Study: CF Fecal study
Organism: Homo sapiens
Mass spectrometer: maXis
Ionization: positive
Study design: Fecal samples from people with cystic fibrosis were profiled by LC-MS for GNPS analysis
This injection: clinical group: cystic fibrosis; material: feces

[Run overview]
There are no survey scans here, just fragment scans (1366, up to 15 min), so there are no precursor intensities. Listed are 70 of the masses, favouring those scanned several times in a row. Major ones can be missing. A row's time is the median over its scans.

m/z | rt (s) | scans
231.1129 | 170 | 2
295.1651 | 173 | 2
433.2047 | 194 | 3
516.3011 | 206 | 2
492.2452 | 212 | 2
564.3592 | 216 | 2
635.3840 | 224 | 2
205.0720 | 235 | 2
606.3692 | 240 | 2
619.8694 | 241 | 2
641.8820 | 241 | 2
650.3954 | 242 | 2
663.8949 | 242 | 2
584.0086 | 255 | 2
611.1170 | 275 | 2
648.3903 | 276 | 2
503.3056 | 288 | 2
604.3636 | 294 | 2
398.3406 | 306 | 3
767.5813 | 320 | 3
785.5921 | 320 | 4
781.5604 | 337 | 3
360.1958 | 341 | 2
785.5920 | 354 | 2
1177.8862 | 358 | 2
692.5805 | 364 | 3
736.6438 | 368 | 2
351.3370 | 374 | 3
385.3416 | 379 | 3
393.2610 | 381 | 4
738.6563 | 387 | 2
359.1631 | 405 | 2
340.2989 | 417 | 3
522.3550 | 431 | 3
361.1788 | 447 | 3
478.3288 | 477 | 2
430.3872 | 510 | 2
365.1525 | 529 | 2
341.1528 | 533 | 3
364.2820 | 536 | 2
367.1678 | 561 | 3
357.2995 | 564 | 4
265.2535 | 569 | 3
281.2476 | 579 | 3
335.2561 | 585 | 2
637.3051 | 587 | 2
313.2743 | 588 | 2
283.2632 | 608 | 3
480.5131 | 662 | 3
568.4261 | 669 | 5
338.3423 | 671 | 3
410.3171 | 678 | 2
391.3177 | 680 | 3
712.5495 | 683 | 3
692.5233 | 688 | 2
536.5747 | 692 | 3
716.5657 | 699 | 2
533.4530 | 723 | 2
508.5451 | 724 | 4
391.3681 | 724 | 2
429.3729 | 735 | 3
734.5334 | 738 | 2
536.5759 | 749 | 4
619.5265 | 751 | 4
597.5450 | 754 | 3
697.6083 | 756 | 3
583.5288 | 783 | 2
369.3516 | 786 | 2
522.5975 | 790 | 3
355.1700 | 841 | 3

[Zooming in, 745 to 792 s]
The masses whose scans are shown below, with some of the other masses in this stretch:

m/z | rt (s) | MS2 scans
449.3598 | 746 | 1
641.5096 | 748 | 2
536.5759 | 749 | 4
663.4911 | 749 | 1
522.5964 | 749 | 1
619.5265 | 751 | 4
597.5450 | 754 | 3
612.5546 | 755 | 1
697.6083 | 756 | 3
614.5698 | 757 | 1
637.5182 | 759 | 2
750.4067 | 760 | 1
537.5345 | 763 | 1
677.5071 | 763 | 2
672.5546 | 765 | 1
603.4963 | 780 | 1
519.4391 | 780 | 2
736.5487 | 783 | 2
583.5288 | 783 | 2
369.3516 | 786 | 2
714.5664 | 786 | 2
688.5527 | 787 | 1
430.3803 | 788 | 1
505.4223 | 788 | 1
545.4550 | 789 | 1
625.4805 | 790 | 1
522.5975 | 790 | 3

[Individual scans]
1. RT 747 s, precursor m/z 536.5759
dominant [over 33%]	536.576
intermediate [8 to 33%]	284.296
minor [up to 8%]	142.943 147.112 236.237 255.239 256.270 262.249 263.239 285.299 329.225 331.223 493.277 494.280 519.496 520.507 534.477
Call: Tentative composition C36H74NO+.

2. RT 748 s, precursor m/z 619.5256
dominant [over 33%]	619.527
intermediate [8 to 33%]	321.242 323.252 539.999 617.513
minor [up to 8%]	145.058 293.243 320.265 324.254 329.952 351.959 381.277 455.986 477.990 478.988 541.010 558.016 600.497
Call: Tentative composition C39H71O5+. This scan alone may not settle the call.

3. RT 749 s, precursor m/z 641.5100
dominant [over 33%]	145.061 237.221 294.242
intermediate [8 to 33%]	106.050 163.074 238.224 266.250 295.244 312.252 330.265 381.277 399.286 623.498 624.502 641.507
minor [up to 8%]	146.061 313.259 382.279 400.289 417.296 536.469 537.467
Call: Likely formula C36H68N2O7 ([M+H]+, ion C36H69N2O7+). Class: Carboxylic acids and derivatives.
Fragment ions:
  m/z 106.050 C3H8NO3+
  m/z 145.061 C5H9N2O3+
  m/z 237.221 C16H29O+
  m/z 294.242 C18H32NO2+
  m/z 312.252 C18H34NO3+
  m/z 330.265 C18H36NO4+
  m/z 382.279 C18H40NO7+
  m/z 399.286 C21H39N2O5+
  m/z 417.296 C21H41N2O6+
  m/z 536.469 C33H62NO4+ (C3H7NO3 lost)
  m/z 623.498 C36H67N2O6+ (H2O lost)
  m/z 641.507 C36H69N2O7+ (precursor)
Ranked candidates for C36H68N2O7 [M+H]+:
  Topostin D (D640), CCCCCCCCCCCCCC(CC(=O)NCC(=O)NC(CO)C(=O)O)OC(=O)CCCCCCCCCCCC(C)C, p=0.14
  CC(C)CCCCCCCCCCCC(=O)OC(CCCCCCCCCCC(C)C)CC(=O)NCC(=O)NC(CO)C(=O)O, p=0.14
  NAGlySer 15:0/16:0, CCCCCCCCCCCCCCC(=O)OC(CCCCCCCC)CCCCCCC(=O)NCC(=O)NC(CO)C(=O)O, p=0.04
  something else, p=0.68

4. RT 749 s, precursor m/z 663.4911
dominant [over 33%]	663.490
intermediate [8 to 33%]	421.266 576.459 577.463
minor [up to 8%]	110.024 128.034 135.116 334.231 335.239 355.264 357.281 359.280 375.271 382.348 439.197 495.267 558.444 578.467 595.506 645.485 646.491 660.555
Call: Elutes with scan 3, and the two masses fit one molecule, C36H68N2O7, as [M+H]+ there and [M+Na]+ here. Tentatively Topostin D (D640), CCCCCCCCCCCCCC(CC(=O)NCC(=O)NC(CO)C(=O)O)OC(=O)CCCCCCCCCCCC(C)C or a related isomer (C36H68N2O7, [M+Na]+).
Fragment ions:
  m/z 110.024 C5H4NO2+
  m/z 128.034 C5H6NO3+
  m/z 334.231 C24H30O+•
  m/z 335.239 C24H31O+
  m/z 355.264 C24H35O2+
  m/z 357.281 C24H37O2+
  m/z 359.280 C20H39O5+
  m/z 421.266 C21H38N2NaO5+
  m/z 595.506 C35H67N2O5+ (CHNaO2 lost)
  m/z 646.491 C36H67N2NaO6+•
  m/z 663.490 C36H68N2NaO7+ (precursor)

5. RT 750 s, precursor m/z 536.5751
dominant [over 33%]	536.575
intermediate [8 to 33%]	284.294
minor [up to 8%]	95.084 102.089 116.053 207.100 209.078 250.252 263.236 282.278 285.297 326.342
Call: Tentatively N-octadecyloctadecanamide, CCCCCCCCCCCCCCCCCCNC(=O)CCCCCCCCCCCCCCCCC or a related isomer (C36H73NO, [M+H]+).
Fragment ions:
  m/z 250.252 C17H32N+
  m/z 282.278 C18H36NO+
  m/z 284.294 C18H38NO+
  m/z 326.342 C21H44NO+
  m/z 536.575 C36H74NO+ (precursor)

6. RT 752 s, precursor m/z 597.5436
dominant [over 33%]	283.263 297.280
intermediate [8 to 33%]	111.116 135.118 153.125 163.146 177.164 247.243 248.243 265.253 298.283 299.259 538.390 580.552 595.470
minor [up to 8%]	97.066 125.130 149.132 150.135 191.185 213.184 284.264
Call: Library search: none. Candidate ion formulas, none certain: C37H73O5+, score 0.60. Top candidate: [M+H]+ of C37H72O5. Under C37H73O5+: fragments: 299.259 C18H35O3+, 297.280 C19H37O2+, 283.263 C18H35O2+, 265.253 C18H33O+, 213.184 C13H25O2+, 177.164 C13H21+, 149.132 C11H17+, 135.118 C10H15+, 111.116 C8H15+.

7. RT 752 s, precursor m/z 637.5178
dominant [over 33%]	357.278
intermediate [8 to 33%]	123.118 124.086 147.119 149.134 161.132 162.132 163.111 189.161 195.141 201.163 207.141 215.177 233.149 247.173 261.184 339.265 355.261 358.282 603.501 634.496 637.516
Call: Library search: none. No confident formula. Low-mass fragments fit 161.132 C12H17+.

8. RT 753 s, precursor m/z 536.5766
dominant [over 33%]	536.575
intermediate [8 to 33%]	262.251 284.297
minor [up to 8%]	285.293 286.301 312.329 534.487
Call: Tentative composition C36H74NO+.

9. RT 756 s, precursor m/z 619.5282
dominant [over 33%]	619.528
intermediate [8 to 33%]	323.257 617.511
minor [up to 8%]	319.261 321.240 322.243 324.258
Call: Tentative composition C37H72NaO5+.
Fragment ions:
  m/z 319.261 C19H36NaO2+
  m/z 321.240 C18H34NaO3+
  m/z 619.528 C37H72NaO5+ (precursor)

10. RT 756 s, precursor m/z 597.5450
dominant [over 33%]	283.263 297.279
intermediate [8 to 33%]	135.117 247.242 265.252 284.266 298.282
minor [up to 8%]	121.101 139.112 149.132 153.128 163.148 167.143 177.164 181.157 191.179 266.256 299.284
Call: Composition C37H73O5+; not identified further. Class: Fatty Acyls.
Fragment ions:
  m/z 135.117 C10H15+
  m/z 149.132 C11H17+
  m/z 163.148 C12H19+
  m/z 177.164 C13H21+
  m/z 247.242 C18H31+
  m/z 265.252 C18H33O+
  m/z 283.263 C18H35O2+
  m/z 297.279 C19H37O2+

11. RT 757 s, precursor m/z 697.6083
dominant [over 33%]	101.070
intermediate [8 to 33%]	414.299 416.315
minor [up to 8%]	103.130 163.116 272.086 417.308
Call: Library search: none. Candidate ion formulas, none certain: C41H81N2O6+, score 0.11. Low-mass fragments fit 101.070 C4H9N2O+.

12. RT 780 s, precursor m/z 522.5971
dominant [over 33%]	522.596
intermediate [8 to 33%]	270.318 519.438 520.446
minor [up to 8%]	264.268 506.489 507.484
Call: Tentative composition C36H76N+. This scan alone may not settle the call.

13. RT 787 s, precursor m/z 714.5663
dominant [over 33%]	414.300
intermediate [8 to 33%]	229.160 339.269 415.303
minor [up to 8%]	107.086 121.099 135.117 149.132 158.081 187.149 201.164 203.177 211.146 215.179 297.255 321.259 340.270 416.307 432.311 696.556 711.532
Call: Likely formula C44H75NO6 ([M+H]+, ion C44H76NO6+). Class: Steroids and steroid derivatives.
Fragment ions:
  m/z 107.086 C8H11+
  m/z 135.117 C10H15+
  m/z 149.132 C11H17+
  m/z 158.081 C7H12NO3+
  m/z 201.164 C15H21+
  m/z 215.179 C16H23+
  m/z 321.259 C24H33+
  m/z 339.269 C24H35O+
  m/z 414.300 C26H40NO3+
  m/z 432.311 C26H42NO4+
  m/z 696.556 C44H74NO5+ (H2O lost)
Ranked candidates for C44H75NO6 [M+H]+:
  CCCCCCCCC=CCCCCCCCC(=O)OC1CCC2(C)C(CCC3C2CC(O)C2(C)C(C(C)CCC(=O)NCC(=O)O)CCC32)C1 (in silico), p=0.10
  CCCCCCCCC=CCCCCCCCC(=O)OC1CC2C(CCC3CC(O)CCC32C)C2CCC(C(C)CCC(=O)NCC(=O)O)C12C (in silico), p=0.03
  something else, p=0.87

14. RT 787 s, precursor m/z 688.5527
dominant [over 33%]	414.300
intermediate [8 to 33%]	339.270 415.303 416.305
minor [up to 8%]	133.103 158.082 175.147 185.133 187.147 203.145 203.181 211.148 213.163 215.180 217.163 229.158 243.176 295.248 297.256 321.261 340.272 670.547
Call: Tentatively CCCCCCCCCCCCCCCC(=O)OC1CCC2(C)C(CCC3C2CC(O)C2(C)C(C(C)CCC(=O)NCC(=O)O)CCC32)C1 or a related isomer (C42H73NO6, [M+H]+). Class: Steroids and steroid derivatives.
Fragment ions:
  m/z 158.082 C7H12NO3+
  m/z 185.133 C14H17+
  m/z 187.147 C14H19+
  m/z 211.148 C16H19+
  m/z 213.163 C16H21+
  m/z 215.180 C16H23+
  m/z 229.158 C16H21O+
  m/z 297.256 C22H33+
  m/z 339.270 C24H35O+
  m/z 414.300 C26H40NO3+
Ranked candidates for C42H73NO6 [M+H]+:
  CCCCCCCCCCCCCCCC(=O)OC1CCC2(C)C(CCC3C2CC(O)C2(C)C(C(C)CCC(=O)NCC(=O)O)CCC32)C1, p=0.25
  CCCCCCCCCCCCCCCC(=O)OC1CC2C(CCC3CC(O)CCC32C)C2CCC(C(C)CCC(=O)NCC(=O)O)C12C (in silico), p=0.07
  CCCCCCCCCCCCCCCC(=O)OC1CC2CC(O)CCC2(C)C2CCC3(C)C(C(C)CCC(=O)NCC(=O)O)CCC3C12 (in silico), p=0.03
  something else, p=0.65

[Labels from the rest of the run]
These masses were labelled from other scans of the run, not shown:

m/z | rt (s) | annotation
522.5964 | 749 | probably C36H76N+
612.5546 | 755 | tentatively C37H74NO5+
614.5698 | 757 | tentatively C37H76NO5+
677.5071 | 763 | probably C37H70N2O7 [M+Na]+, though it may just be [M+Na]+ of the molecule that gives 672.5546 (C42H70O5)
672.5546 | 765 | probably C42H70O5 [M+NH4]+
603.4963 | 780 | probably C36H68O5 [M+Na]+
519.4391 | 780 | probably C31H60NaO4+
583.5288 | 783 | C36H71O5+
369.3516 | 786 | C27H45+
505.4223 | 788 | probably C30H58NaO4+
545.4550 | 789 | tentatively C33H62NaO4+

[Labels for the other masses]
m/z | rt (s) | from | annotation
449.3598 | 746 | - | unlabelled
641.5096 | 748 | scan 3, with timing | probably [M+H]+ of the molecule that gives 663.4911 (tentatively Topostin D (D640) or an isomer)
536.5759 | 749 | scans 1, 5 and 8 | tentatively N-octadecyloctadecanamide or an isomer, C36H73NO [M+H]+, usually a lab contaminant
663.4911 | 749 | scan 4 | tentatively Topostin D (D640) or an isomer, C36H68N2O7 [M+Na]+
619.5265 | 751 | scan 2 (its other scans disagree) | tentatively C39H71O5+
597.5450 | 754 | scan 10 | C37H73O5+
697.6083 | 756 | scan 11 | unlabelled
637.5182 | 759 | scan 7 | unlabelled
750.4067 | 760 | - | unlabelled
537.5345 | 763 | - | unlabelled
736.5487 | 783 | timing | probably [M+Na]+ of the molecule that gives 714.5664 (C44H75NO6)
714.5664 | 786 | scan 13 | probably C44H75NO6 [M+H]+
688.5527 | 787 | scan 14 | tentatively CCCCCCCCCCCCCCCC(=O)OC1CCC2(C)C(CCC3C2CC(O)C2(C)C(C(C)CCC(=O)NCC(=O)O)CCC32)C1 or an isomer, C42H73NO6 [M+H]+
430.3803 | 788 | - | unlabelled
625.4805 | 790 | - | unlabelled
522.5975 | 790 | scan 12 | tentatively C36H76N+

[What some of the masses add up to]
- At 749 s, 2 masses probably come from one molecule, tentatively Topostin D (D640) or an isomer (C36H68N2O7): 663.4911 [M+Na]+ and 641.5096 [M+H]+.
- At 786 s, 2 masses probably come from one molecule, C44H75NO6: 714.5664 [M+H]+ and 736.5487 [M+Na]+.